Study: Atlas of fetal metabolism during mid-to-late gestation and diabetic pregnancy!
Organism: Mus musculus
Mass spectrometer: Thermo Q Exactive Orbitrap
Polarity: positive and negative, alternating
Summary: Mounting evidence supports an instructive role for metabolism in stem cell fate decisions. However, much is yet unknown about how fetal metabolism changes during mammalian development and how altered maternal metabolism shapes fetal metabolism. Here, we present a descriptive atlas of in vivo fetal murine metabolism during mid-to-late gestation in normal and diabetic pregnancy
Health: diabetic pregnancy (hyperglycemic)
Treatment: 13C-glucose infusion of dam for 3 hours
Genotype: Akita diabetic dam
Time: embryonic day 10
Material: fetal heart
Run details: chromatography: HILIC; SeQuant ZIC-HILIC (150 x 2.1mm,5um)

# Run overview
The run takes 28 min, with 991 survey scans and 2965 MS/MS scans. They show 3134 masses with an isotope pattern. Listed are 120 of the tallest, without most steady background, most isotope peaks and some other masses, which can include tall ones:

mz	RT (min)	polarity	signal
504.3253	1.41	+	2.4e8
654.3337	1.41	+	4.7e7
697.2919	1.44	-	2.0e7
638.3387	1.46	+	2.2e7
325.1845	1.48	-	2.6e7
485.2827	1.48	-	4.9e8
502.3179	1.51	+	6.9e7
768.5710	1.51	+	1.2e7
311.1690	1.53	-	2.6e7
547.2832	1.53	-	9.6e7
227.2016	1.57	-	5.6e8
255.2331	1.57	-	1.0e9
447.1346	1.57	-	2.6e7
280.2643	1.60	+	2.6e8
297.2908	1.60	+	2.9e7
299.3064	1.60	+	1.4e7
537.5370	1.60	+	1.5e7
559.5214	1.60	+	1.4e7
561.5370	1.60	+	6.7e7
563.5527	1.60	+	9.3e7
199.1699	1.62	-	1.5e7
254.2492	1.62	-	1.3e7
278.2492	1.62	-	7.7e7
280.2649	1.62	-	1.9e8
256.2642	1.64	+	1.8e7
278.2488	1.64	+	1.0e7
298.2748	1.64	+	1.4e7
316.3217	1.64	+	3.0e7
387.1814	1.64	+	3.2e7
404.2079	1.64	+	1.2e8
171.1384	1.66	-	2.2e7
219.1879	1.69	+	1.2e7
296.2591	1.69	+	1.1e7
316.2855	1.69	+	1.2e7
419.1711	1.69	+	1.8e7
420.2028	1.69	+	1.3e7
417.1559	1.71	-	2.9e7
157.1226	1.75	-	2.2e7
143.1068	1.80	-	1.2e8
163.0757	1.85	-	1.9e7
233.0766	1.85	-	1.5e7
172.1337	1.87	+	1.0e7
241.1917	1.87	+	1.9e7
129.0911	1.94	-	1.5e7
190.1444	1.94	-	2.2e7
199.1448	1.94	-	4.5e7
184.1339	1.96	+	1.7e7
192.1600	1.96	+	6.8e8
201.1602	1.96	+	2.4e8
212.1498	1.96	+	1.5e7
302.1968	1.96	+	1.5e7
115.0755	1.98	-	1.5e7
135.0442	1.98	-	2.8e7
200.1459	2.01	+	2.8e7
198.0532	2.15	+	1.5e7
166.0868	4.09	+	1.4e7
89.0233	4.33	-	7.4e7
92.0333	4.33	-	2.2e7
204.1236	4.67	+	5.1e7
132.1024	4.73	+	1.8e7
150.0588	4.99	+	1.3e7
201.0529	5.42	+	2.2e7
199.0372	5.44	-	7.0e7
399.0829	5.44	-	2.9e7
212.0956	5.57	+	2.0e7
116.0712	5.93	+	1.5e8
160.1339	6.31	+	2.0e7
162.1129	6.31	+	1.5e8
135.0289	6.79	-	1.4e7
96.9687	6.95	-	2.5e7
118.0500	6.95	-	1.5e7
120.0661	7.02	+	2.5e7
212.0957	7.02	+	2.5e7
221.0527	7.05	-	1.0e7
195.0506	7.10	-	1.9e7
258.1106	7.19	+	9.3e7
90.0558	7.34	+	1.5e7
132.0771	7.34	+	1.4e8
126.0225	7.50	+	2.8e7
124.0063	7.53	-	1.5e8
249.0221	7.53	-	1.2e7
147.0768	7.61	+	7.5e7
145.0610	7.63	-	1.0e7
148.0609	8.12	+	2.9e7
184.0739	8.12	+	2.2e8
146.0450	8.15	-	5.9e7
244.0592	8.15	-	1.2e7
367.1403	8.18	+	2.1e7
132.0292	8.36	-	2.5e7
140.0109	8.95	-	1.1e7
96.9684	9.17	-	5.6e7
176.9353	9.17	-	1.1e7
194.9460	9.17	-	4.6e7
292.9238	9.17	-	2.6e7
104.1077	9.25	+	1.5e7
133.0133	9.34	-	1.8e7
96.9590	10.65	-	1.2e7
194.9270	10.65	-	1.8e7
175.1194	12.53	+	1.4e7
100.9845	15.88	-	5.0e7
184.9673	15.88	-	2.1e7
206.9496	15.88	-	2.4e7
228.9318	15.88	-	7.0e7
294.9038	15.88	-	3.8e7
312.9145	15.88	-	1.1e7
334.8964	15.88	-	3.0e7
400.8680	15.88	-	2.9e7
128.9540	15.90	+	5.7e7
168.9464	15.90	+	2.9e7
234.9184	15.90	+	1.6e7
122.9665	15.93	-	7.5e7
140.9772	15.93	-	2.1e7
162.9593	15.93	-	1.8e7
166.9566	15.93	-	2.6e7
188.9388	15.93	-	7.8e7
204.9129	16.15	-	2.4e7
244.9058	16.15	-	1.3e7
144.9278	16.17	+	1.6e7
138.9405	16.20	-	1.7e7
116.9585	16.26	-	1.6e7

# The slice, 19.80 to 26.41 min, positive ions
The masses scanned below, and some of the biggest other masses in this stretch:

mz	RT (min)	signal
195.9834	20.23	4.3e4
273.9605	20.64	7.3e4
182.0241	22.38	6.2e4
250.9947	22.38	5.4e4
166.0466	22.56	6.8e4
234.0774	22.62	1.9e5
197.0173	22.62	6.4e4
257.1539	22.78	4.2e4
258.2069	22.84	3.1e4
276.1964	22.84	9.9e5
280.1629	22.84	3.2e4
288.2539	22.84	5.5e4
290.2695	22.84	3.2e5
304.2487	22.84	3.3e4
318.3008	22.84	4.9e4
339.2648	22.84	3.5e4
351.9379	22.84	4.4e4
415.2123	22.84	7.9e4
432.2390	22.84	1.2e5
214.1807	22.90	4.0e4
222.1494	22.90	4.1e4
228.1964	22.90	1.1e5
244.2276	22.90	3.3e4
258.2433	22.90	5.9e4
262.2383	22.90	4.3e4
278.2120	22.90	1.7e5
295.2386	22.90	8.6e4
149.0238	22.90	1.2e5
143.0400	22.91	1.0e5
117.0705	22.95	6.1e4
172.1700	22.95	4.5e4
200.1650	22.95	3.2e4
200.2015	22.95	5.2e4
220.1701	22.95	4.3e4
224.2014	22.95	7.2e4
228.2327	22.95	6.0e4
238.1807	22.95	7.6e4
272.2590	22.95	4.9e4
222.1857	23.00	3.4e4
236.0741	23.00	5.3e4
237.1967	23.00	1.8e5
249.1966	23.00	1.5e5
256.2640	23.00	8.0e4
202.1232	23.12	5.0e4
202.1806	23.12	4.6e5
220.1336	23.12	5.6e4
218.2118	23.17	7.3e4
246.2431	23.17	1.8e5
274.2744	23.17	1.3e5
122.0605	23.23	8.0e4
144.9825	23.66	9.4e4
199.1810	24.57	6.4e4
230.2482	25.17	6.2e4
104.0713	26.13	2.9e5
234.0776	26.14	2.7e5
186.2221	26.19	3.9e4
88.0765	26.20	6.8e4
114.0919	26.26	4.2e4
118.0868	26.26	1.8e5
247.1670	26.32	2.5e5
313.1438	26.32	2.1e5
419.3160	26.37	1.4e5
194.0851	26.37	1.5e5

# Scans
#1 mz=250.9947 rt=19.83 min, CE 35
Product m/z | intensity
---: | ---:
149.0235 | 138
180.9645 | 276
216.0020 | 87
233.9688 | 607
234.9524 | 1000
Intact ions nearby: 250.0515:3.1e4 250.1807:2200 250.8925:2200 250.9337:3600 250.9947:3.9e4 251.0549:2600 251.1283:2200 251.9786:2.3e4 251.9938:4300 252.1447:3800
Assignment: Likely inorganic or metal-containing ion. Confidence 0.80.

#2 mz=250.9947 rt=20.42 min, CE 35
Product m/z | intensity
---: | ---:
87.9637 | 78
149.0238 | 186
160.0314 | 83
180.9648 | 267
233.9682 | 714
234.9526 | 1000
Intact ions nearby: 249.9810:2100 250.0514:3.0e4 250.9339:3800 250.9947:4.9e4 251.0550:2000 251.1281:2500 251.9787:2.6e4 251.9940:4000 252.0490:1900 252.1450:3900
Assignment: Likely inorganic or metal-containing ion. Confidence 0.80.

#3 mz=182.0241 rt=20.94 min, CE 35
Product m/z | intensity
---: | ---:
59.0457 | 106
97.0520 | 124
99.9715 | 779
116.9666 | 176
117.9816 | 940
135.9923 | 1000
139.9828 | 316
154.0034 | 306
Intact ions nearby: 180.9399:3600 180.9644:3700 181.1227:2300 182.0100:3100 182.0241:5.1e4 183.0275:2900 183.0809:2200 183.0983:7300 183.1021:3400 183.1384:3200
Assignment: Likely inorganic or metal-containing ion. Confidence 0.80.

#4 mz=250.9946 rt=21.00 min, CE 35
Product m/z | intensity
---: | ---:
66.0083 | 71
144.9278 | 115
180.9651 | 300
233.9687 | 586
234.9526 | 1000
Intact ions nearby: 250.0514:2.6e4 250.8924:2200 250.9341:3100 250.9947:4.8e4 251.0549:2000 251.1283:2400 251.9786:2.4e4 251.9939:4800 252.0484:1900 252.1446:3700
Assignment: Likely inorganic or metal-containing ion. Confidence 0.80.

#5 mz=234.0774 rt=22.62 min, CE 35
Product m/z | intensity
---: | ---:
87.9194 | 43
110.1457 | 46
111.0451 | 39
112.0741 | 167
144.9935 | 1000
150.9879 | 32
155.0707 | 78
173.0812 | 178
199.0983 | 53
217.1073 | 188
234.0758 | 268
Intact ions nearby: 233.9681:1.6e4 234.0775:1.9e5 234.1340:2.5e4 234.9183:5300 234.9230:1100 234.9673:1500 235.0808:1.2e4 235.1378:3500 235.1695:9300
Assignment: [M+Na]+ of C7H17NO4S; best candidate, uncertain: C[N+](C)(CCO)CCCS(=O)(=O)[O-]. Confidence 0.59. Likely class: Organic sulfonic acids and derivatives.
Structure candidates for C7H17NO4S [M+Na]+, most likely first: C[N+](C)(CCO)CCCS(=O)(=O)[O-] (0.59); other (0.41)
Fragment ions: 234.0758 = C7H17NNaO4S+ (precursor); 144.9935 = C3H6NaO3S+ loss of C4H11NO; 112.0741 = C4H11NNaO+ loss of C3H6O3S

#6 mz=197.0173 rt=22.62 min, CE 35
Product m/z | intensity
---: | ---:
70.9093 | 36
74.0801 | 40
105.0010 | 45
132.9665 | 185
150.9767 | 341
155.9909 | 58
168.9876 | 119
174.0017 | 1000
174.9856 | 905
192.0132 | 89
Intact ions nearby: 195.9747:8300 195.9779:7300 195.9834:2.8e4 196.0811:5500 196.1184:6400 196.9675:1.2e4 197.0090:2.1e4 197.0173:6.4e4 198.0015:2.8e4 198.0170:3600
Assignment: Precursor loses C2H4 to 168.9876, C2H6O to 150.9767. No formula scored well. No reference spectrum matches.

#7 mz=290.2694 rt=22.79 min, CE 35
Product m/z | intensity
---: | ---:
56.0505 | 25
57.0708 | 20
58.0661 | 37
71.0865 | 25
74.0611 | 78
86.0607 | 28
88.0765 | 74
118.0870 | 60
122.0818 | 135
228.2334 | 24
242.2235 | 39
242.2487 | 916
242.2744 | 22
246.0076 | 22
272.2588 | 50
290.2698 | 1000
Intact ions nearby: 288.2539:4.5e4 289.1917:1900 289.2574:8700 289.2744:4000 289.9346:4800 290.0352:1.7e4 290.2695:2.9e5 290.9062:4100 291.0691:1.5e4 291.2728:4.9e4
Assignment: The ion is C16H36NO3+. Confidence 0.99. Likely class: Organonitrogen compounds.
Fragment ions: 290.2698 = C16H36NO3+ (precursor); 272.2588 = C16H34NO2+ loss of H2O; 242.2487 = C15H32NO+ loss of CH4O2; 122.0818 = C4H12NO3+ loss of C12H24; 118.0870 = C5H12NO2+ loss of C11H24O; 88.0765 = C4H10NO+; 74.0611 = C3H8NO+; 58.0661 = C3H8N+

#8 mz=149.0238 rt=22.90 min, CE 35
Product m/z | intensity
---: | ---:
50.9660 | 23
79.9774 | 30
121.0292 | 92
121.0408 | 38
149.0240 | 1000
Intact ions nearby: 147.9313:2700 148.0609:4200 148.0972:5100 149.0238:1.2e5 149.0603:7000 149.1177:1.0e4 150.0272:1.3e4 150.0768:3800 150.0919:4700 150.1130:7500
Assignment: The ion is C8H5O3+. Possibly formed in the source. Confidence 0.92.
Fragment ions: 149.0240 = C8H5O3+ (precursor); 121.0292 = C7H5O2+ loss of CO

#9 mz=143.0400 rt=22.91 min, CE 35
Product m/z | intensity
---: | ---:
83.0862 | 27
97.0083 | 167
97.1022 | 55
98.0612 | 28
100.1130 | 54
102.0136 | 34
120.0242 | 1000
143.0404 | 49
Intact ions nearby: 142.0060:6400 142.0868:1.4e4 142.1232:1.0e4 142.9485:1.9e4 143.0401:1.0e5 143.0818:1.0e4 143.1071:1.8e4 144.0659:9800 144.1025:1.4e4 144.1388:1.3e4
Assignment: No formula scored well. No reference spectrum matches.

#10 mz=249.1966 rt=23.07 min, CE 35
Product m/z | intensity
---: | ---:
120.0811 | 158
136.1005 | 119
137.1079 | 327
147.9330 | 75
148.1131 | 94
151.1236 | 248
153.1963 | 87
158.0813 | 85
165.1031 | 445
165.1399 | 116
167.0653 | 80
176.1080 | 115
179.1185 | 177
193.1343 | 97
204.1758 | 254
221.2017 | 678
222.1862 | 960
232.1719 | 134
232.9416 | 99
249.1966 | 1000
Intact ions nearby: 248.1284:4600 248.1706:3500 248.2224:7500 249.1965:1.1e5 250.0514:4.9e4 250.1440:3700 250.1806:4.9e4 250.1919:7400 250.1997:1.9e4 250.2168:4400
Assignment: The ion is C15H25N2O+. Confidence 0.92.
Fragment ions: 249.1966 = C15H25N2O+ (precursor); 232.1719 = C15H22NO+ loss of NH3; 222.1862 = C14H24NO+ loss of HCN; 221.2017 = C14H25N2+ loss of CO; 204.1758 = C14H22N+ loss of CH3NO; 193.1343 = C11H17N2O+ loss of C4H8; 179.1185 = C10H15N2O+ loss of C5H10; 176.1080 = C11H14NO+ loss of C4H11N; 165.1399 = C10H17N2+ loss of C5H8O; 165.1031 = C9H13N2O+ loss of C6H12; 151.1236 = C9H15N2+ loss of C6H10O; 148.1131 = C10H14N+ loss of C5H11NO; 137.1079 = C8H13N2+ loss of C7H12O; 136.1005 = C8H12N2+•; 120.0811 = C8H10N+ loss of C7H15NO

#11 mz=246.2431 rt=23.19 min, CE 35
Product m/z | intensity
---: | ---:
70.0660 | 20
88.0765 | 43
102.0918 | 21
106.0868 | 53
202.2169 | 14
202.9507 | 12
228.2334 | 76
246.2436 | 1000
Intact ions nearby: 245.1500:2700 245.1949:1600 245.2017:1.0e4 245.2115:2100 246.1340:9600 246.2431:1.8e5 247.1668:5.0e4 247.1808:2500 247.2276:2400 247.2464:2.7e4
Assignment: The ion is C14H32NO2+. Confidence 1.00.
Fragment ions: 246.2436 = C14H32NO2+ (precursor); 228.2334 = C14H30NO+ loss of H2O; 202.2169 = C12H28NO+ loss of C2H4O

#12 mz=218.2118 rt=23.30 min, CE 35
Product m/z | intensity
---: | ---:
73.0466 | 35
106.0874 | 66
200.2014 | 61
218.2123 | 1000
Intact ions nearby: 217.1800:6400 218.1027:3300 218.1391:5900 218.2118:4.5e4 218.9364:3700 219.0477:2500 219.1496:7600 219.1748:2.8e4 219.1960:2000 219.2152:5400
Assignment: The ion is C12H28NO2+. Confidence 0.95.
Fragment ions: 218.2123 = C12H28NO2+ (precursor); 200.2014 = C12H26NO+ loss of H2O; 106.0874 = C4H12NO2+ loss of C8H16

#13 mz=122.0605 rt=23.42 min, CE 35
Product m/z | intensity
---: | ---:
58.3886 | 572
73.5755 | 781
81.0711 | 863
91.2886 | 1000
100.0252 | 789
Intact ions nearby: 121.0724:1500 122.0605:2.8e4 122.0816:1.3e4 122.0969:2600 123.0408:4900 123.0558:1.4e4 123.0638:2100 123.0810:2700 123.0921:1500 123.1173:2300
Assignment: Tentative composition C7H8NO+. Possibly formed in the source. Some main peaks are unassigned, so the spectrum may be mixed.

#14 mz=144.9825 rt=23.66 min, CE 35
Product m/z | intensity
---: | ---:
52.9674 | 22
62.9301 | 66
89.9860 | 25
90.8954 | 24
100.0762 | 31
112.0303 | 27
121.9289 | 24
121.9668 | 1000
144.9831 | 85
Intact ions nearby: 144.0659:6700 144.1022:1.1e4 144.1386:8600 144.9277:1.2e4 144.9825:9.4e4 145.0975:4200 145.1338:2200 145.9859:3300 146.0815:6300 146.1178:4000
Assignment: Likely inorganic or metal-containing ion. A better scan would help confirm this. Confidence 0.78.

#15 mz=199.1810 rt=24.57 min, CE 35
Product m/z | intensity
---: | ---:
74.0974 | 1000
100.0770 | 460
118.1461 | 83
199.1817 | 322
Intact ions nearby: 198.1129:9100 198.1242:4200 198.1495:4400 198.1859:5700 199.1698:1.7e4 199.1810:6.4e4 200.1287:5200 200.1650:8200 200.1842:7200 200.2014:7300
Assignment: Ion C11H23N2O+, likely [M+H]+ of C11H22N2O; structure open. Confidence 0.78. Likely class: Organic carbonic acids and derivatives.
Structure candidates for C11H22N2O [M+H]+, most likely first: 3-cyclohexyl-1,1-diethylurea, CCN(CC)C(=O)NC1CCCCC1 (0.40); other (0.60)
Fragment ions: 199.1817 = C11H23N2O+ (precursor); 100.0770 = C5H10NO+ loss of C6H13N; 74.0974 = C4H12N+ loss of C7H11NO

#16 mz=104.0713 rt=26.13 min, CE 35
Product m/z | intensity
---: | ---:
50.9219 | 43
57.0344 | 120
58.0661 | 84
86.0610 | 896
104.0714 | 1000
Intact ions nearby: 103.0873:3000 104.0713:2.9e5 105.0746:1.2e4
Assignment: [M+H]+ of C4H9NO2; best candidate, uncertain: 3-aminoisobutanoic acid, CC(CN)C(=O)O. Confidence 0.62.
Structure candidates for C4H9NO2 [M+H]+, most likely first: 3-aminoisobutanoic acid, CC(CN)C(=O)O (0.62); other (0.38)
Fragment ions: 104.0714 = C4H10NO2+ (precursor); 86.0610 = C4H8NO+ loss of H2O; 58.0661 = C3H8N+ loss of CH2O2; 57.0344 = C3H5O+ loss of CH5NO

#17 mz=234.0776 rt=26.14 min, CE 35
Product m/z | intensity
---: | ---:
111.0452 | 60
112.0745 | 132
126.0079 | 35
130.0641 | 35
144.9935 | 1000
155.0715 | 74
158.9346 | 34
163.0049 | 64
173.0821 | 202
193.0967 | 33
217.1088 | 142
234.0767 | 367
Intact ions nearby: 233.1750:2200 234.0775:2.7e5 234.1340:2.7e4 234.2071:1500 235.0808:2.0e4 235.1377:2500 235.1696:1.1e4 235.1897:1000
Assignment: [M+Na]+ of C7H17NO4S; best candidate, uncertain: C[N+](C)(CCO)CCCS(=O)(=O)[O-]. Confidence 0.59. Likely class: Organic sulfonic acids and derivatives.
Structure candidates for C7H17NO4S [M+Na]+, most likely first: C[N+](C)(CCO)CCCS(=O)(=O)[O-] (0.59); other (0.41)
Fragment ions: 234.0767 = C7H17NNaO4S+ (precursor); 163.0049 = C3H8NaO4S+ loss of C4H9N; 144.9935 = C3H6NaO3S+ loss of C4H11NO; 112.0745 = C4H11NNaO+ loss of C3H6O3S; 111.0452 = C6H7O2+

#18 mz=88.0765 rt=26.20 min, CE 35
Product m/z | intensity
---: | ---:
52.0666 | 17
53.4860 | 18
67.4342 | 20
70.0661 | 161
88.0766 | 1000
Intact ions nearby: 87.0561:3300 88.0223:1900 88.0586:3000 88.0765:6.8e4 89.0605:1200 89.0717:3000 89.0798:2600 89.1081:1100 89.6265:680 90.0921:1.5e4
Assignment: The ion is C4H10NO+. Possibly formed in the source. Confidence 0.94.
Fragment ions: 88.0766 = C4H10NO+ (precursor); 70.0661 = C4H8N+ loss of H2O

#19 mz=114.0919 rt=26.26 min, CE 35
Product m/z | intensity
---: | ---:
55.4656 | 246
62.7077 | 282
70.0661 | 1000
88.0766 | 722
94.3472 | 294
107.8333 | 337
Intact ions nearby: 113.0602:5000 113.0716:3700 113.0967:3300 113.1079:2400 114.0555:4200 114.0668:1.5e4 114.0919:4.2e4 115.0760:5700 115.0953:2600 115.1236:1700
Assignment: Ion C6H12NO+, likely [M+H]+ of C6H11NO; structure open. Confidence 0.86.
Structure candidates for C6H13NO2 [M+H-H2O]+, most likely first: 4-(2-Hydroxyethyl)morpholine, OCCN1CCOCC1 (0.16); other (0.84)
Fragment ions: 88.0766 = C4H10NO+ loss of C2H2; 70.0661 = C4H8N+ loss of C2H4O

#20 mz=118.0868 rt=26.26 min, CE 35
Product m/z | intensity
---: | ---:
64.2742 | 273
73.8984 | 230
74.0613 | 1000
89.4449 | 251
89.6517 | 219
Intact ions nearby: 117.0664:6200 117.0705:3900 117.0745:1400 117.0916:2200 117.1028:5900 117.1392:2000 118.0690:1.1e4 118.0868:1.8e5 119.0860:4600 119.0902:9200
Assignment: The ion is C5H12NO2+. A better scan would help confirm this. Confidence 0.98.
Fragment ions: 74.0613 = C3H8NO+ loss of C2H4O

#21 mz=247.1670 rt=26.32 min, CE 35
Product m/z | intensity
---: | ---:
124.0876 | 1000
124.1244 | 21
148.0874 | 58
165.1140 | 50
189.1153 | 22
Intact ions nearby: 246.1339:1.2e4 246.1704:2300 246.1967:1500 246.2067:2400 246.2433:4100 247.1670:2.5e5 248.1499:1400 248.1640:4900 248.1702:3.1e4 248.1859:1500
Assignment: Tentative composition C12H19N6+. Confidence 0.74.
Fragment ions: 165.1140 = C8H13N4+ loss of C4H6N2; 148.0874 = C8H10N3+ loss of C4H9N3; 124.0876 = C6H10N3+ loss of C6H9N3

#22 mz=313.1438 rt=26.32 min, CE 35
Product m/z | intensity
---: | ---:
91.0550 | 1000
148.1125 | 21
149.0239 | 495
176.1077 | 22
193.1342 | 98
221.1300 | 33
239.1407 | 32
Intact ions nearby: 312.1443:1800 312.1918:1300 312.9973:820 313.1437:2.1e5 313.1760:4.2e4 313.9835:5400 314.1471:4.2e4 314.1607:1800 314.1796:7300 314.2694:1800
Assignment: Likely Benzyl butyl phthalate, CCCCOC(=O)c1ccccc1C(=O)OCc1ccccc1 or a close isomer (C19H20O4, [M+H]+). Confidence 0.86. Likely class: Benzene and substituted derivatives.
Fragment ions: 149.0239 = C8H5O3+ loss of C11H16O; 91.0550 = C7H7+

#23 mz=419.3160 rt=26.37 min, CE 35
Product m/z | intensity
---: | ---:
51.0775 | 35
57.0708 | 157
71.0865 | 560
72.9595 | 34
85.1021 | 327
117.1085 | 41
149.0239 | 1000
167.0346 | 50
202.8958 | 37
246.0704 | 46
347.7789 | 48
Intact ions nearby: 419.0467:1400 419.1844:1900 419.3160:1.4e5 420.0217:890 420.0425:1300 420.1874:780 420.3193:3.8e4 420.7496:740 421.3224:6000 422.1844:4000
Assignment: Candidate ion formulas, none certain: C26H43O4+ 0.90. If C26H43O4+: fragment formulas: 167.0346 C8H7O4+, 149.0239 C8H5O3+, 85.1021 C6H13+, 71.0865 C5H11+, 57.0708 C4H9+. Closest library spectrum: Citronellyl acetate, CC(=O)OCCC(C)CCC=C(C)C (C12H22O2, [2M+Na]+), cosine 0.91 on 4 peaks; too weak to name it.

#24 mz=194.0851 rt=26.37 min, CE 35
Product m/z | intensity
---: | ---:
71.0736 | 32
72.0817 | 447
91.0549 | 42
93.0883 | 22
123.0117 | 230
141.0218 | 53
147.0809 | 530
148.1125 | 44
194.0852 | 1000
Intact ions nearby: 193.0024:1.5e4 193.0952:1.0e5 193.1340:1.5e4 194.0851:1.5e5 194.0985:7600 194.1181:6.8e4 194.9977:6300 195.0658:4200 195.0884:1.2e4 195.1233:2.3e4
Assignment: Ion C7H16NO3S+, likely [M+H-H2O]+ of C7H17NO4S; structure open. A better scan would help confirm this. Confidence 0.71.
Structure candidates for C7H17NO4S [M+H-H2O]+, most likely first: 3-[2-hydroxypropyl(methyl)amino]propane-1-sulfonic acid, CC(O)CN(C)CCCS(=O)(=O)O (0.32); other (0.68)
Fragment ions: 194.0852 = C7H16NO3S+ (precursor); 123.0117 = C3H7O3S+ loss of C4H9N; 91.0549 = C7H7+; 72.0817 = C4H10N+ loss of C3H6O3S

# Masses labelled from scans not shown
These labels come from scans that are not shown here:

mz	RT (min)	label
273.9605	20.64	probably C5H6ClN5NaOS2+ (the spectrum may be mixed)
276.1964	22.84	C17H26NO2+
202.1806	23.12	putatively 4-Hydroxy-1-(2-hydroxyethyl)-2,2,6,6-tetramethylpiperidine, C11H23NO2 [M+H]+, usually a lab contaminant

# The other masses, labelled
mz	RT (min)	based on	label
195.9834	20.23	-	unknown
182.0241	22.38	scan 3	probably an inorganic or metal-containing ion
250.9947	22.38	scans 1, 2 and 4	probably an inorganic or metal-containing ion
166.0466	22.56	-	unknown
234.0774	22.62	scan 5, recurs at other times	tentatively C[N+](C)(CCO)CCCS(=O)(=O)[O-], C7H17NO4S [M+Na]+, usually a lab contaminant (perhaps background, or a peak's tail)
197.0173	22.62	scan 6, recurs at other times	unknown (perhaps background, or a peak's tail)
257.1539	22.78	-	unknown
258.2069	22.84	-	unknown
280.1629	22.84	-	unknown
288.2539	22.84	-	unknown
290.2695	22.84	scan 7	C16H36NO3+
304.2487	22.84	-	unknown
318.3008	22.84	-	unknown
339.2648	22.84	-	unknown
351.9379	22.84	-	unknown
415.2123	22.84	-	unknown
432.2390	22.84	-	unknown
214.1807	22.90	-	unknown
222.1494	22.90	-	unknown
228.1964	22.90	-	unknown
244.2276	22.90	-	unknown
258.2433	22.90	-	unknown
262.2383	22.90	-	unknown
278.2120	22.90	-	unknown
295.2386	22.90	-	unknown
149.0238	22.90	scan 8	C8H5O3+
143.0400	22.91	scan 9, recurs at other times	unknown (perhaps background, or a peak's tail)
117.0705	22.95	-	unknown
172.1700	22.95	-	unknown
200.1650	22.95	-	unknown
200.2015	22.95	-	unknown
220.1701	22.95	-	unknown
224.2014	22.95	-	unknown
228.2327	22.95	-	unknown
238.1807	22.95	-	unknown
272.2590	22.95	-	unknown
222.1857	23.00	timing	probably an in-source fragment of the molecule that gives 249.1966 (C15H25N2O+)
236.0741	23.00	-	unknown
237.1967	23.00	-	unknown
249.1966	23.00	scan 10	C15H25N2O+
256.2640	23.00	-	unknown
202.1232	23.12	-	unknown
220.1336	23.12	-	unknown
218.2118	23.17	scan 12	C12H28NO2+
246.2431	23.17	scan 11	C14H32NO2+
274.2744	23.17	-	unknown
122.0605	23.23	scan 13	tentatively C7H8NO+ (the spectrum may be mixed)
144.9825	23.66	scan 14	probably an inorganic or metal-containing ion
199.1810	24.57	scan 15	probably C11H22N2O [M+H]+
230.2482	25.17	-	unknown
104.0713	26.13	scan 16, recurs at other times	tentatively 3-aminoisobutanoic acid, C4H9NO2 [M+H]+ (perhaps background, or a peak's tail)
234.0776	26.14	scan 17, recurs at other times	tentatively C[N+](C)(CCO)CCCS(=O)(=O)[O-], C7H17NO4S [M+Na]+, usually a lab contaminant (perhaps background, or a peak's tail)
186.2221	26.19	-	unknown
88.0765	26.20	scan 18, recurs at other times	probably C4H10NO+ (perhaps background, or a peak's tail)
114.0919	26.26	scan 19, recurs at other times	probably C6H11NO [M+H]+ (perhaps background, or a peak's tail)
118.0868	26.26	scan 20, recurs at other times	probably C5H12NO2+ (perhaps background, or a peak's tail)
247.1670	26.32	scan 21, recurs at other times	tentatively C12H19N6+ (perhaps background, or a peak's tail)
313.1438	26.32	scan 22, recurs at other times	likely Benzyl butyl phthalate or an isomer, C19H20O4 [M+H]+, usually a lab contaminant (perhaps background, or a peak's tail)
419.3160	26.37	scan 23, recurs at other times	unknown (perhaps background, or a peak's tail)
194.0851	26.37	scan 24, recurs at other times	probably C7H17NO4S [M+H-H2O]+ (perhaps background, or a peak's tail)